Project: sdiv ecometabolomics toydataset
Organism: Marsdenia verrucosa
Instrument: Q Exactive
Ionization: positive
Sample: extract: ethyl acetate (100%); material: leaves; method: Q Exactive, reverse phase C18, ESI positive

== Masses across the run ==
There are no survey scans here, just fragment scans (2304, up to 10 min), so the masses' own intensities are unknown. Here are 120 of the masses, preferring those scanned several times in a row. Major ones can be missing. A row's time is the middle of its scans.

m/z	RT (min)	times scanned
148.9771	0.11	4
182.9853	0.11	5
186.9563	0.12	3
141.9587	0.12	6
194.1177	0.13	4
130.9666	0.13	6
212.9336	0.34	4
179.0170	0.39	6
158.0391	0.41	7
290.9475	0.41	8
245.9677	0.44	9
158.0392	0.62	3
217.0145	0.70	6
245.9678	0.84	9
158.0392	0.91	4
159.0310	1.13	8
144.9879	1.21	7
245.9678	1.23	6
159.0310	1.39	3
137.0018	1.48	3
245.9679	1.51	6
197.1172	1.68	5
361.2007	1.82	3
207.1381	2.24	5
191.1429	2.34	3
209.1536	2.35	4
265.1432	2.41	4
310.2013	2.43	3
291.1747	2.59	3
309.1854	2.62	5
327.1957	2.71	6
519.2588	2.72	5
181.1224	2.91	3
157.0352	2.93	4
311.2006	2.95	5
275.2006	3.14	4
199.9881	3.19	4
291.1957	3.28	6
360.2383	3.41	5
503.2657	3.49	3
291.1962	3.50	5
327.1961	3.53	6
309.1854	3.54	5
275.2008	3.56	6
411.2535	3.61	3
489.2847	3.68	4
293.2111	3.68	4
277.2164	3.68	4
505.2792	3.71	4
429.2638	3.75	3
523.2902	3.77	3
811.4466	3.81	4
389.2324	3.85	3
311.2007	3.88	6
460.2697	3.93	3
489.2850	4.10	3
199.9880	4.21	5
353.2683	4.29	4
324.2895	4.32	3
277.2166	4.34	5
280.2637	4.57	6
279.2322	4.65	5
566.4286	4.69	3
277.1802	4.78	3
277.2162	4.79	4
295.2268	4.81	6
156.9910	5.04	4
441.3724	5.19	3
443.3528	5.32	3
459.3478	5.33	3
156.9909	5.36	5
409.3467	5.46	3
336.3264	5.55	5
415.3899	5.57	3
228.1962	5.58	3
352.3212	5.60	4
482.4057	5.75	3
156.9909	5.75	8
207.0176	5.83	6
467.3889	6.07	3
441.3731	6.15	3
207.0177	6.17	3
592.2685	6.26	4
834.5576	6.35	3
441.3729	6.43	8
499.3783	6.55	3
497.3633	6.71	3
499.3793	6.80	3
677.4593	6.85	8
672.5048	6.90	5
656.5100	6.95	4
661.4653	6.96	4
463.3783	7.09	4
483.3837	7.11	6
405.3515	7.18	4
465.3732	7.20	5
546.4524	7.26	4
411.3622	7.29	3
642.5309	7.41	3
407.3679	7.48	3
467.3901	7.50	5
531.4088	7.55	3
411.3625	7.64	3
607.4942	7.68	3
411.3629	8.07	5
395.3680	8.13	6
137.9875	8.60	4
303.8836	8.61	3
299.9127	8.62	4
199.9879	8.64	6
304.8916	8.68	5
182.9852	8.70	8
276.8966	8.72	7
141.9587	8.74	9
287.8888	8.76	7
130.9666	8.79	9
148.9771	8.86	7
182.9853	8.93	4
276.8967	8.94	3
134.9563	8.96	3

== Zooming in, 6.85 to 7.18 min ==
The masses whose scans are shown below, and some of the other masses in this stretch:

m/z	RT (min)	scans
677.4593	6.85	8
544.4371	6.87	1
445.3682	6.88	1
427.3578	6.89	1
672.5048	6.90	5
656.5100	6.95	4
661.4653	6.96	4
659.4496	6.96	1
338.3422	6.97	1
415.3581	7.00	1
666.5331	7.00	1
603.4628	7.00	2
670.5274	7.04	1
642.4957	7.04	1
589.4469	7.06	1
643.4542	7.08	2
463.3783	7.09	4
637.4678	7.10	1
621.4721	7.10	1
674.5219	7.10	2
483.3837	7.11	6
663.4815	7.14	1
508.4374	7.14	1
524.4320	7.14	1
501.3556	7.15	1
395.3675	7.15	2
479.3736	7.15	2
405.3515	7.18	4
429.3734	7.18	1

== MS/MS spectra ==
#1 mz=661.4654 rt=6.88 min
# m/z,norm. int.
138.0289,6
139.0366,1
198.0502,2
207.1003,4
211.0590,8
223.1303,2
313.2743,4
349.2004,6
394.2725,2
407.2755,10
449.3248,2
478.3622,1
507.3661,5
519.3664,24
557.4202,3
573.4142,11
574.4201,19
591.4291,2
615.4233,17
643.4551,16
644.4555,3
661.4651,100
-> Likely formula C37H66O8 ([M+Na]+, ion C37H66NaO8+).
Peak assignments:
661.4651 precursor
643.4551 C37H64NaO7+
615.4233 C35H60NaO7+
591.4291 C35H59O7+
574.4201 C33H59NaO6+•
573.4142 C33H58NaO6+
519.3664 C29H52NaO6+
507.3661 C28H52NaO6+
449.3248 C25H46NaO5+
349.2004 C18H30NaO5+
313.2743 C19H37O3+
223.1303 C11H20NaO3+
211.0590 C8H12NaO5+
207.1003 C10H16NaO3+
139.0366 C5H8NaO3+
Structure candidates for C37H66O8 [M+Na]+, most likely first:
9% CCCCCCCCCCCCCCCC(=O)OCC(O)COC(=O)CC=CCC1C(O)CC(O)C1C=CC(O)CCCCC
7% Bullatalicin, CCCCCCCCCCC(O)C1CCC(C(O)CCC(O)C2CCC(CCCCCCCC(O)CC3=CC(C)OC3=O)O2)O1
5% CCCCCCCCCCCCCCCC(=O)OC(CO)COC(=O)CC=CCC1C(O)CC(O)C1C=CC(O)CCCCC
79% other

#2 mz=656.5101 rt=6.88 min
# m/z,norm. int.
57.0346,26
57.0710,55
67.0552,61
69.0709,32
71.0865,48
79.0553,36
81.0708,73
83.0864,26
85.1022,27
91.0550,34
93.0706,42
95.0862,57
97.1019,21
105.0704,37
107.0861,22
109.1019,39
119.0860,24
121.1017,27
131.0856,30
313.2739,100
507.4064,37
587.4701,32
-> Elutes with scan 1, and together they fit one molecule, C37H66O8, as [M+Na]+ there and [M+NH4]+ here. That would make the ion C37H70NO8+.
Peak assignments:
507.4064 C31H55O5+
313.2739 C19H37O3+
131.0856 C10H11+
119.0860 C9H11+
109.1019 C8H13+
107.0861 C8H11+
105.0704 C8H9+
97.1019 C7H13+
95.0862 C7H11+
93.0706 C7H9+
91.0550 C7H7+
85.1022 C6H13+
83.0864 C6H11+
81.0708 C6H9+
79.0553 C6H7+
71.0865 C5H11+
69.0709 C5H9+
67.0552 C5H7+
57.0710 C4H9+
57.0346 C3H5O+

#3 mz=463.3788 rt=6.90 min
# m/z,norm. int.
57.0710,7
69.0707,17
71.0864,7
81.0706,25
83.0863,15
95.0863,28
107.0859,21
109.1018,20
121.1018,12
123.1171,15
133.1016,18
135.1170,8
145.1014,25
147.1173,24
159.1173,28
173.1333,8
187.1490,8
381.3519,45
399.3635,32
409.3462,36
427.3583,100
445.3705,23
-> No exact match. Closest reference: cholestan-6-oxo-3,5-diol (LMST01010126), CC(C)CCCC(C)C1CCC2C3CC(=O)C4(O)CC(O)CCC4(C)C3CCC12C ([M+H]+ 419.3520), shifted by +44.0262 (+C2H4O). Likely C29H50O4, observed as [M+H]+. The formula is firmer than the structure.
Peak assignments:
445.3705 C29H49O3+
427.3583 C29H47O2+
409.3462 C29H45O+
399.3635 C28H47O+
187.1490 C14H19+
173.1333 C13H17+
159.1173 C12H15+
147.1173 C11H15+
145.1014 C11H13+
135.1170 C10H15+
123.1171 C9H15+
109.1018 C8H13+
107.0859 C8H11+
95.0863 C7H11+
83.0863 C6H11+
81.0706 C6H9+
71.0864 C5H11+
69.0707 C5H9+
57.0710 C4H9+

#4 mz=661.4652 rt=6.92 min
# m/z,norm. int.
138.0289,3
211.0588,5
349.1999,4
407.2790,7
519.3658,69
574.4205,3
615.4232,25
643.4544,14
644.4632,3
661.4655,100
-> Likely formula C37H66O8 ([M+Na]+, ion C37H66NaO8+).
Peak assignments:
661.4655 precursor
643.4544 C37H64NaO7+
615.4232 C35H60NaO7+
519.3658 C29H52NaO6+
349.1999 C18H30NaO5+
211.0588 C8H12NaO5+
Structure candidates for C37H66O8 [M+Na]+, most likely first:
9% CCCCCCCCCCCCCCCC(=O)OCC(O)COC(=O)CC=CCC1C(O)CC(O)C1C=CC(O)CCCCC
7% Bullatalicin, CCCCCCCCCCC(O)C1CCC(C(O)CCC(O)C2CCC(CCCCCCCC(O)CC3=CC(C)OC3=O)O2)O1
5% CCCCCCCCCCCCCCCC(=O)OC(CO)COC(=O)CC=CCC1C(O)CC(O)C1C=CC(O)CCCCC
79% other

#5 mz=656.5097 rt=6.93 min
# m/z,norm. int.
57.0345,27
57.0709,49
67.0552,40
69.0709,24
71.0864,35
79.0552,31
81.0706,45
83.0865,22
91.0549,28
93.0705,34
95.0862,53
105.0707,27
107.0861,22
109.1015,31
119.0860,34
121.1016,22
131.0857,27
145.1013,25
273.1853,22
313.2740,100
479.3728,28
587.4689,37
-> Comes out with scan 1, and together they fit one molecule, C37H66O8, as [M+Na]+ there and [M+NH4]+ here. So this ion is probably C37H70NO8+.
Peak assignments:
479.3728 C29H51O5+
313.2740 C19H37O3+
273.1853 C18H25O2+
145.1013 C11H13+
131.0857 C10H11+
119.0860 C9H11+
109.1015 C8H13+
107.0861 C8H11+
105.0707 C8H9+
95.0862 C7H11+
93.0705 C7H9+
91.0549 C7H7+
83.0865 C6H11+
81.0706 C6H9+
79.0552 C6H7+
71.0864 C5H11+
69.0709 C5H9+
67.0552 C5H7+
57.0709 C4H9+
57.0345 C3H5O+
Structure candidates for C37H66O8 [M+NH4]+, most likely first:
8% CCCCCCCCCCCCCCCC(=O)OCC(O)COC(=O)CC=CCC1C(O)CC(O)C1C=CC(O)CCCCC
4% Bullatalicin, CCCCCCCCCCC(O)C1CCC(C(O)CCC(O)C2CCC(CCCCCCCC(O)CC3=CC(C)OC3=O)O2)O1
88% other

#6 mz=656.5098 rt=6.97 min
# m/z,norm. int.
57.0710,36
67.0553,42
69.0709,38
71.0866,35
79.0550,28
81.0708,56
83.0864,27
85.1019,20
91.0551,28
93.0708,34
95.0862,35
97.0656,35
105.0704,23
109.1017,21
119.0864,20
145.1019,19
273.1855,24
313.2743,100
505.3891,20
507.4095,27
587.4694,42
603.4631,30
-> Appears at about the same time as scan 1, and the two masses fit one molecule, C37H66O8, as [M+Na]+ there and [M+NH4]+ here. The ion is then C37H70NO8+.
Peak assignments:
603.4631 C37H63O6+
507.4095 C34H53NO2+•
313.2743 C19H37O3+
273.1855 C18H25O2+
145.1019 C11H13+
119.0864 C9H11+
109.1017 C8H13+
105.0704 C8H9+
97.0656 C6H9O+
95.0862 C7H11+
93.0708 C7H9+
91.0551 C7H7+
85.1019 C6H13+
83.0864 C6H11+
81.0708 C6H9+
79.0550 C6H7+
71.0866 C5H11+
69.0709 C5H9+
67.0553 C5H7+
57.0710 C4H9+

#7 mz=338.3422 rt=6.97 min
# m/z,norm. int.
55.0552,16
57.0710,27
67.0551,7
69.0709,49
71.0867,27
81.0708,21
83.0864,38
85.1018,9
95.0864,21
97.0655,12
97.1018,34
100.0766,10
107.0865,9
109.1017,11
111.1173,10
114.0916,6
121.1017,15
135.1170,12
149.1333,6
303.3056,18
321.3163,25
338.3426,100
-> Tentatively the lipid FA 22:1 amide (C22H43NO, [M+H]+).
Peak assignments:
338.3426 precursor
321.3163 C22H41O+
303.3056 C22H39+
149.1333 C11H17+
135.1170 C10H15+
114.0916 C6H12NO+
111.1173 C8H15+
109.1017 C8H13+
107.0865 C8H11+
100.0766 C5H10NO+
97.1018 C7H13+
97.0655 C6H9O+
95.0864 C7H11+
85.1018 C6H13+
83.0864 C6H11+
81.0708 C6H9+
71.0867 C5H11+
69.0709 C5H9+
67.0551 C5H7+
57.0710 C4H9+
55.0552 C4H7+

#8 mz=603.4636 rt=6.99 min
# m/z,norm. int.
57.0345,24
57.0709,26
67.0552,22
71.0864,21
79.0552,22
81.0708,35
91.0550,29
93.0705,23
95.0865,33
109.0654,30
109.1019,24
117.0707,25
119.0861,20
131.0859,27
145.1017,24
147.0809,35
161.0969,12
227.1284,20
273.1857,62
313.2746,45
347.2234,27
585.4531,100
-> Ion formula C37H63O6+; adduct and structure open.
Peak assignments:
585.4531 C37H61O5+
347.2234 C21H31O4+
313.2746 C19H37O3+
273.1857 C18H25O2+
227.1284 C12H19O4+
161.0969 C11H13O+
147.0809 C10H11O+
145.1017 C11H13+
131.0859 C10H11+
119.0861 C9H11+
117.0707 C9H9+
109.1019 C8H13+
109.0654 C7H9O+
95.0865 C7H11+
93.0705 C7H9+
91.0550 C7H7+
81.0708 C6H9+
79.0552 C6H7+
71.0864 C5H11+
67.0552 C5H7+
57.0709 C4H9+
57.0345 C3H5O+

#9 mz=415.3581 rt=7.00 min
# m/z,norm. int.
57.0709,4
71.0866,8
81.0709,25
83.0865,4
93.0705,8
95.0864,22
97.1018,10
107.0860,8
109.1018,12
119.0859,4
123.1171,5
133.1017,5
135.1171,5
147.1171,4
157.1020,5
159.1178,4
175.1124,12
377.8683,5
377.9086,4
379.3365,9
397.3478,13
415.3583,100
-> Likely formula C28H46O2 ([M+H]+, ion C28H47O2+). Class: Steroids and steroid derivatives.
Peak assignments:
415.3583 precursor
397.3478 C28H45O+
379.3365 C28H43+
175.1124 C12H15O+
159.1178 C12H15+
157.1020 C12H13+
147.1171 C11H15+
135.1171 C10H15+
123.1171 C9H15+
119.0859 C9H11+
109.1018 C8H13+
107.0860 C8H11+
97.1018 C7H13+
95.0864 C7H11+
93.0705 C7H9+
83.0865 C6H11+
81.0709 C6H9+
71.0866 C5H11+
57.0709 C4H9+
Structure candidates for C28H46O2 [M+H]+, most likely first:
12% 7-Ketocampesterol, CC(C)C(C)CCC(C)C1CCC2C3C(=O)C=C4CC(O)CCC4(C)C3CCC12C
10% CC(C)C(C)CCC(C)C1CCC2C3C(C=O)=C4CC(O)CCC4(C)C3CCC12C
4% 5a-Campestan-3,6-dion, CC(C)C(C)CCC(C)C1CCC2C3CC(=O)C4CC(=O)CCC4(C)C3CCC12C
4% CCC(CCCC1CCC2C3C(=O)C=C4CC(O)CCC4(C)C3CCC12C)C(C)C
3% CC(CCCC(C)(C)C)C1CCC2C3C(=O)C=C4CC(O)CCC4(C)C3CCC12C
67% other

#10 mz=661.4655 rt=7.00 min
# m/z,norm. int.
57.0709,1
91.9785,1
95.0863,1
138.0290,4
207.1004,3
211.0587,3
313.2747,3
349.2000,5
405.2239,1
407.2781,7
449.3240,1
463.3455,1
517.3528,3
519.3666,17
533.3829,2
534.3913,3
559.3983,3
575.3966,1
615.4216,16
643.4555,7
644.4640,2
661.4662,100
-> Likely formula C37H66O8 ([M+Na]+, ion C37H66NaO8+). Class: Fatty Acyls.
Peak assignments:
661.4662 precursor
644.4640 C37H65NaO7+•
643.4555 C37H64NaO7+
559.3983 C32H56NaO6+
533.3829 C30H54NaO6+
519.3666 C29H52NaO6+
517.3528 C29H50NaO6+
463.3455 C28H47O5+
449.3240 C25H46NaO5+
407.2781 C22H40NaO5+
349.2000 C18H30NaO5+
313.2747 C19H37O3+
211.0587 C8H12NaO5+
207.1004 C10H16NaO3+
95.0863 C7H11+
57.0709 C4H9+
Structure candidates for C37H66O8 [M+Na]+, most likely first:
9% CCCCCCCCCCCCCCCC(=O)OCC(O)COC(=O)CC=CCC1C(O)CC(O)C1C=CC(O)CCCCC
7% Bullatalicin, CCCCCCCCCCC(O)C1CCC(C(O)CCC(O)C2CCC(CCCCCCCC(O)CC3=CC(C)OC3=O)O2)O1
5% CCCCCCCCCCCCCCCC(=O)OC(CO)COC(=O)CC=CCC1C(O)CC(O)C1C=CC(O)CCCCC
79% other

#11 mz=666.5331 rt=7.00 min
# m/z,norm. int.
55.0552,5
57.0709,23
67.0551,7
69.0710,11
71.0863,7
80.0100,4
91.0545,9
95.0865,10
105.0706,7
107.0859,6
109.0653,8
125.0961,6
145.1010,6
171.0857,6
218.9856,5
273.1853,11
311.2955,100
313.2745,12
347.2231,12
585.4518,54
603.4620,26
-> Best ion formula, uncertain: C39H72NO7+.
Peak assignments:
603.4620 C37H63O6+
585.4518 C37H61O5+
347.2231 C21H31O4+
313.2745 C19H37O3+
311.2955 C20H39O2+
273.1853 C18H25O2+
145.1010 C11H13+
125.0961 C8H13O+
109.0653 C7H9O+
107.0859 C8H11+
105.0706 C8H9+
95.0865 C7H11+
91.0545 C7H7+
71.0863 C5H11+
69.0710 C5H9+
67.0551 C5H7+
57.0709 C4H9+
55.0552 C4H7+

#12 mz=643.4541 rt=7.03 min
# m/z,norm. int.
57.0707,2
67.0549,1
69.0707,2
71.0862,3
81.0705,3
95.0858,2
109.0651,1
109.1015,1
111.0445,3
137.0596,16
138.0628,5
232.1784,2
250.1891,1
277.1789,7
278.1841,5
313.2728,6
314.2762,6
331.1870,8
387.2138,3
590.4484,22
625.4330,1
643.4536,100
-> Ion formula C37H64NaO7+; adduct and structure open. Another ion of the same compound would help confirm this.

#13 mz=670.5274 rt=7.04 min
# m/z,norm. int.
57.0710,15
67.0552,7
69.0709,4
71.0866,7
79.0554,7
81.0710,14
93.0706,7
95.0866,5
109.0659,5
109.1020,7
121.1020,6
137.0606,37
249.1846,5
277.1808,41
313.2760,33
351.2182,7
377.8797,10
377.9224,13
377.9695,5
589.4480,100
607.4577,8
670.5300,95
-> Likely formula C38H68O8 ([M+NH4]+, ion C38H72NO8+).
Peak assignments:
670.5300 precursor
607.4577 C36H63O7+
589.4480 C36H61O6+
351.2182 C20H31O5+
313.2760 C19H37O3+
277.1808 C17H25O3+
137.0606 C8H9O2+
109.1020 C8H13+
109.0659 C7H9O+
95.0866 C7H11+
93.0706 C7H9+
81.0710 C6H9+
79.0554 C6H7+
71.0866 C5H11+
69.0709 C5H9+
67.0552 C5H7+
57.0710 C4H9+
Structure candidates for C38H68O8 [M+NH4]+, most likely first:
11% CCCCCCCCCCCCC(O)C1CCC(C(O)CCC2CC(CCCCCC(O)CC3=CC(C)OC3=O)OC(C)(C)O2)O1
7% CCCCCCCCCCCCC(O)C1CCC(C(O)CCCC2OC(C)(C)OC2CCCCCC(O)CC2=CC(C)OC2=O)O1
3% CCCCCCCCCCCCC1OC(C)(C)OC1CCC(O)C1CCC(CC(O)CCCCCC(O)CC2=CC(C)OC2=O)O1
79% other

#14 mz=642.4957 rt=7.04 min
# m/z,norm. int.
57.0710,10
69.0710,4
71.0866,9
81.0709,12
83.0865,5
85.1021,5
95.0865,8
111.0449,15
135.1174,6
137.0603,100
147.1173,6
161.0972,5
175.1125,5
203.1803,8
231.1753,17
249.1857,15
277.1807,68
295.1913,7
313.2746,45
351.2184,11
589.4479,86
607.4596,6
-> Likely formula C36H64O8 ([M+NH4]+, ion C36H68NO8+).
Peak assignments:
607.4596 C36H63O7+
589.4479 C36H61O6+
351.2184 C20H31O5+
313.2746 C19H37O3+
295.1913 C17H27O4+
277.1807 C17H25O3+
249.1857 C16H25O2+
231.1753 C16H23O+
203.1803 C15H23+
175.1125 C12H15O+
161.0972 C11H13O+
147.1173 C11H15+
137.0603 C8H9O2+
135.1174 C10H15+
111.0449 C6H7O2+
95.0865 C7H11+
85.1021 C6H13+
83.0865 C6H11+
81.0709 C6H9+
71.0866 C5H11+
69.0710 C5H9+
57.0710 C4H9+

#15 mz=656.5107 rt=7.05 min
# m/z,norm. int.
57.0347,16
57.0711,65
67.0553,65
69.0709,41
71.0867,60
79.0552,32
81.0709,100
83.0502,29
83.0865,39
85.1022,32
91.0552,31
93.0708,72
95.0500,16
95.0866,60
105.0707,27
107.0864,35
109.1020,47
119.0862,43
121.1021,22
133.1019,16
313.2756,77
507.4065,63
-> Appears at about the same time as scan 1, and together they fit one molecule, C37H66O8, as [M+Na]+ there and [M+NH4]+ here. The ion is then C37H70NO8+.
Peak assignments:
507.4065 C31H55O5+
313.2756 C19H37O3+
119.0862 C9H11+
109.1020 C8H13+
107.0864 C8H11+
105.0707 C8H9+
95.0866 C7H11+
95.0500 C6H7O+
93.0708 C7H9+
91.0552 C7H7+
85.1022 C6H13+
83.0865 C6H11+
83.0502 C5H7O+
81.0709 C6H9+
79.0552 C6H7+
71.0867 C5H11+
69.0709 C5H9+
67.0553 C5H7+
57.0711 C4H9+
57.0347 C3H5O+
Structure candidates for C37H66O8 [M+NH4]+, most likely first:
8% CCCCCCCCCCCCCCCC(=O)OCC(O)COC(=O)CC=CCC1C(O)CC(O)C1C=CC(O)CCCCC
4% Bullatalicin, CCCCCCCCCCC(O)C1CCC(C(O)CCC(O)C2CCC(CCCCCCCC(O)CC3=CC(C)OC3=O)O2)O1
88% other

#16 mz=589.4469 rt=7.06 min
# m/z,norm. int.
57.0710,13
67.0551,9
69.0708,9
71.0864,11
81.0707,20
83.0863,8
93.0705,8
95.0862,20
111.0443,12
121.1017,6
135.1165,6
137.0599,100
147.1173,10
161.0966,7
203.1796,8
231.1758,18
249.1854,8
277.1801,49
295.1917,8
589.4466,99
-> Appears at about the same time as scan 14, and the two masses fit one molecule, C36H64O8, as [M+NH4]+ there and [M+H-2H2O]+ here. Without that clue: Candidate ion formulas, none certain: C36H61O6+ 0.88. Under C36H61O6+: fragments: 295.1917 C17H27O4+, 277.1801 C17H25O3+, 249.1854 C16H25O2+, 231.1758 C16H23O+, 203.1796 C15H23+, 161.0966 C11H13O+, 147.1173 C11H15+, 137.0599 C8H9O2+, 135.1165 C10H15+, 111.0443 C6H7O2+, 95.0862 C7H11+, 93.0705 C7H9+, 83.0863 C6H11+, 81.0707 C6H9+, 71.0864 C5H11+, 69.0708 C5H9+, 67.0551 C5H7+, 57.0710 C4H9+.

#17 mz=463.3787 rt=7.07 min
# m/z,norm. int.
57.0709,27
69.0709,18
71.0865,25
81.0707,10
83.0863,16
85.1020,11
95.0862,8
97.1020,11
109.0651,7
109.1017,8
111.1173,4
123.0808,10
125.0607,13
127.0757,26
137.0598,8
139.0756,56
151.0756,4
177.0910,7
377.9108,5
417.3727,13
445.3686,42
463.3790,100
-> Ion formula C29H51O4+; adduct and structure open.
Peak assignments:
463.3790 precursor
445.3686 C29H49O3+
417.3727 C28H49O2+
177.0910 C11H13O2+
151.0756 C9H11O2+
139.0756 C8H11O2+
137.0598 C8H9O2+
127.0757 C7H11O2+
125.0607 C7H9O2+
123.0808 C8H11O+
111.1173 C8H15+
109.1017 C8H13+
109.0651 C7H9O+
97.1020 C7H13+
95.0862 C7H11+
85.1020 C6H13+
83.0863 C6H11+
81.0707 C6H9+
71.0865 C5H11+
69.0709 C5H9+
57.0709 C4H9+
Structure candidates for C29H50O4 [M+H]+, most likely first:
13% CC1=C(C)C(=O)C2(CCC(C)(O)CCCC(C)CCCC(C)CCCC(C)C)OC2(C)C1=O
13% Alpha-Tocospiro A, CC(=O)C1(O)C(C)=C(C)C(=O)C12CCC(C)(CCCC(C)CCCC(C)CCCC(C)C)O2
10% CC1=C(CCC(C)(O)CCCC(C)CCCC(C)CCCC(C)C)C(=O)C2(C)OC2(C)C1=O
8% CC1=C2CCC(C)(CCCC(C)CCCC(C)CCCC(C)C)OC23OC3(C)C(C)(O)C1=O
7% CC1=C(C)C(=O)C2(C)OC(C)(CCCC(C)CCCC(C)CCCC(C)C)CCC2(O)C1=O
49% other

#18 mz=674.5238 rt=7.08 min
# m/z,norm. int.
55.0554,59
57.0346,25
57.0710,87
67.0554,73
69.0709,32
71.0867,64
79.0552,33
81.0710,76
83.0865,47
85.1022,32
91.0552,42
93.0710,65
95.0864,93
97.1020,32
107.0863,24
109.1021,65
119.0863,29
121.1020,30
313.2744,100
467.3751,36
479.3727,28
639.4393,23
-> Fragments with one fitting formula: 119.0863 C9H11+, 109.1021 C8H13+, 107.0863 C8H11+, 97.1020 C7H13+, 95.0864 C7H11+, 93.0710 C7H9+, 91.0552 C7H7+, 85.1022 C6H13+, 83.0865 C6H11+, 79.0552 C6H7+.

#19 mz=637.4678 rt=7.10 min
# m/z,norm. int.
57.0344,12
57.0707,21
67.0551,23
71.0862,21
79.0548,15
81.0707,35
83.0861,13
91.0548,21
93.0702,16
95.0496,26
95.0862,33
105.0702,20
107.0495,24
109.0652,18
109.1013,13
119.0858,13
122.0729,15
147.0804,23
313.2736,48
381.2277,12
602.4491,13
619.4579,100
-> Best ion formula, uncertain: C37H65O8+.
Peak assignments:
619.4579 C37H63O7+
381.2277 C21H33O6+
313.2736 C19H37O3+
147.0804 C10H11O+
122.0729 C8H10O+•
119.0858 C9H11+
109.1013 C8H13+
109.0652 C7H9O+
107.0495 C7H7O+
105.0702 C8H9+
95.0862 C7H11+
95.0496 C6H7O+
93.0702 C7H9+
91.0548 C7H7+
83.0861 C6H11+
81.0707 C6H9+
79.0548 C6H7+
71.0862 C5H11+
67.0551 C5H7+
57.0707 C4H9+
57.0344 C3H5O+

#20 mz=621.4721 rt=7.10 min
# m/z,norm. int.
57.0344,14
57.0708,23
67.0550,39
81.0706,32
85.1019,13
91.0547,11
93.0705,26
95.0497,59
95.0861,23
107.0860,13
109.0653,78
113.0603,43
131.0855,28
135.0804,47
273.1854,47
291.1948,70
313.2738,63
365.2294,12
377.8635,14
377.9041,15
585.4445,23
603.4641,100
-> Ion formula C37H65O7+; adduct and structure open.
Peak assignments:
603.4641 C37H63O6+
313.2738 C19H37O3+
273.1854 C18H25O2+
135.0804 C9H11O+
131.0855 C10H11+
113.0603 C6H9O2+
109.0653 C7H9O+
107.0860 C8H11+
95.0861 C7H11+
95.0497 C6H7O+
93.0705 C7H9+
91.0547 C7H7+
85.1019 C6H13+
81.0706 C6H9+
67.0550 C5H7+
57.0708 C4H9+
57.0344 C3H5O+

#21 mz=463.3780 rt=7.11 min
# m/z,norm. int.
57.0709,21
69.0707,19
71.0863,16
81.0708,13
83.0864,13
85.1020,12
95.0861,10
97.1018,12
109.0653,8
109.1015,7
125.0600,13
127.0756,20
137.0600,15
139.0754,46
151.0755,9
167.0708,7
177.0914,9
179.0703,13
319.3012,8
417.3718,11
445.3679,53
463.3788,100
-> Likely formula C29H50O4 ([M+H]+, ion C29H51O4+).
Peak assignments:
463.3788 precursor
445.3679 C29H49O3+
319.3012 C22H39O+
179.0703 C10H11O3+
177.0914 C11H13O2+
167.0708 C9H11O3+
151.0755 C9H11O2+
139.0754 C8H11O2+
137.0600 C8H9O2+
127.0756 C7H11O2+
125.0600 C7H9O2+
109.1015 C8H13+
109.0653 C7H9O+
97.1018 C7H13+
95.0861 C7H11+
85.1020 C6H13+
83.0864 C6H11+
81.0708 C6H9+
71.0863 C5H11+
69.0707 C5H9+
57.0709 C4H9+
Structure candidates for C29H50O4 [M+H]+, most likely first:
15% Alpha-Tocospiro A, CC(=O)C1(O)C(C)=C(C)C(=O)C12CCC(C)(CCCC(C)CCCC(C)CCCC(C)C)O2
9% CC(=O)C12OC(C)(CCCC(C)CCCC(C)CCCC(C)C)CCC1(O)C(=O)C(C)=C2C
5% CC1=C(CCC(C)(O)CCCC(C)CCCC(C)CCCC(C)C)C(=O)C2(C)OC2(C)C1=O
4% CC1=C(C)C(=O)C2(C)OC(C)(CCCC(C)CCCC(C)CCCC(C)C)CCC2(O)C1=O
4% CC1=C(C)C(=O)C2(CCC(C)(O)CCCC(C)CCCC(C)CCCC(C)C)OC2(C)C1=O
63% other

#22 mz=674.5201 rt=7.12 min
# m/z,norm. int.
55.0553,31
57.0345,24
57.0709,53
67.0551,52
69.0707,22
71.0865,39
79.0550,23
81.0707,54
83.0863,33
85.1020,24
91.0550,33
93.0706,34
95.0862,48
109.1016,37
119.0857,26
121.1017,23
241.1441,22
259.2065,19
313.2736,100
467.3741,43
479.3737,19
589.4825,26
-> Best ion formula, uncertain: C37H72NO9+. Another ion of the same compound would help confirm this.
Peak assignments:
467.3741 C28H51O5+
313.2736 C19H37O3+
259.2065 C18H27O+
241.1441 C13H21O4+
119.0857 C9H11+
109.1016 C8H13+
95.0862 C7H11+
93.0706 C7H9+
91.0550 C7H7+
85.1020 C6H13+
83.0863 C6H11+
81.0707 C6H9+
79.0550 C6H7+
71.0865 C5H11+
69.0707 C5H9+
67.0551 C5H7+
57.0709 C4H9+
57.0345 C3H5O+
55.0553 C4H7+

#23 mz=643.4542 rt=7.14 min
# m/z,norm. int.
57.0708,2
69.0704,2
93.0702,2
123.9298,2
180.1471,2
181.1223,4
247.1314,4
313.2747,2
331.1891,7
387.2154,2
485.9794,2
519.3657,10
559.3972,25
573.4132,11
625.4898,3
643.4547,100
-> Ion formula C37H64NaO7+; adduct and structure open. Another ion of the same compound would help confirm this.
Peak assignments:
643.4547 precursor
573.4132 C33H58NaO6+
559.3972 C32H56NaO6+
519.3657 C29H52NaO6+
387.2154 C21H32NaO5+
331.1891 C18H28NaO4+
313.2747 C19H37O3+
247.1314 C13H20NaO3+
181.1223 C11H17O2+
93.0702 C7H9+
69.0704 C5H9+
57.0708 C4H9+

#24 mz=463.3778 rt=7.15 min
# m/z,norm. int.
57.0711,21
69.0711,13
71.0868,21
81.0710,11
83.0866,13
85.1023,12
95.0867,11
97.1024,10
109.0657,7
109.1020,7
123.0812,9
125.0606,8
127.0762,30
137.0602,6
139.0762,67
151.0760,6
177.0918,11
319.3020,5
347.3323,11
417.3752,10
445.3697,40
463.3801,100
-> Ion formula C29H51O4+; adduct and structure open.
Peak assignments:
463.3801 precursor
445.3697 C29H49O3+
417.3752 C28H49O2+
347.3323 C24H43O+
319.3020 C22H39O+
177.0918 C11H13O2+
151.0760 C9H11O2+
139.0762 C8H11O2+
137.0602 C8H9O2+
127.0762 C7H11O2+
125.0606 C7H9O2+
123.0812 C8H11O+
109.1020 C8H13+
109.0657 C7H9O+
97.1024 C7H13+
95.0867 C7H11+
85.1023 C6H13+
83.0866 C6H11+
81.0710 C6H9+

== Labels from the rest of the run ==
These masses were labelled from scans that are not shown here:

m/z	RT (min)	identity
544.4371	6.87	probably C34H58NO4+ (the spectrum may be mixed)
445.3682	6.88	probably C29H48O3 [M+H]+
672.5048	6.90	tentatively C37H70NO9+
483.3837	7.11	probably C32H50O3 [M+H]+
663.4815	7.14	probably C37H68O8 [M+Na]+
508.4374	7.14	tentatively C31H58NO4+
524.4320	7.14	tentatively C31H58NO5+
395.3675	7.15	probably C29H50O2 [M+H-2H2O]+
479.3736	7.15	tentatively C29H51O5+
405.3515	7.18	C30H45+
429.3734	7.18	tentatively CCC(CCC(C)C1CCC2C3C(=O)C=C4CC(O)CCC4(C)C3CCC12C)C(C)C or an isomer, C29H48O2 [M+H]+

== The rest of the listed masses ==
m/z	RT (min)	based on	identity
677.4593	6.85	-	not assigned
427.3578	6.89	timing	probably [M+H-H2O]+ of the molecule that gives 445.3682 (C29H48O3)
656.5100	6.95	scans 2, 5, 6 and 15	probably C37H66O8 [M+NH4]+
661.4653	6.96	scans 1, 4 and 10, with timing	probably [M+Na]+ of the molecule that gives 656.5100 (C37H66O8)
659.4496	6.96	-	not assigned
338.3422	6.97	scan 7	tentatively FA 22:1 amide, C22H43NO [M+H]+, usually a lab contaminant
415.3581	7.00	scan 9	probably C28H46O2 [M+H]+
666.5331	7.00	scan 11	tentatively C39H72NO7+
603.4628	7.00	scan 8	C37H63O6+
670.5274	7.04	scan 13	probably C38H68O8 [M+NH4]+
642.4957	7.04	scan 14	probably C36H64O8 [M+NH4]+
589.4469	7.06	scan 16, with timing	probably [M+H-2H2O]+ of the molecule that gives 642.4957 (C36H64O8)
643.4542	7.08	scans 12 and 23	probably C37H64NaO7+
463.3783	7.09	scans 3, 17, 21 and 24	probably C29H50O4 [M+H]+
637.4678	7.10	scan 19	tentatively C37H65O8+
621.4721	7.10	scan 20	C37H65O7+
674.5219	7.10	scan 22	tentatively C37H72NO9+
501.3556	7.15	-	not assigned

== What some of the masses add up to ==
- At 6.88 min, 2 masses probably come from one molecule, C29H48O3: 445.3682 [M+H]+ and 427.3578 [M+H-H2O]+.
- At 6.95 min, 2 masses probably come from one molecule, C37H66O8: 656.5100 [M+NH4]+ and 661.4653 [M+Na]+.
- At 7.04 min, 2 masses probably come from one molecule, C36H64O8: 642.4957 [M+NH4]+ and 589.4469 [M+H-2H2O]+.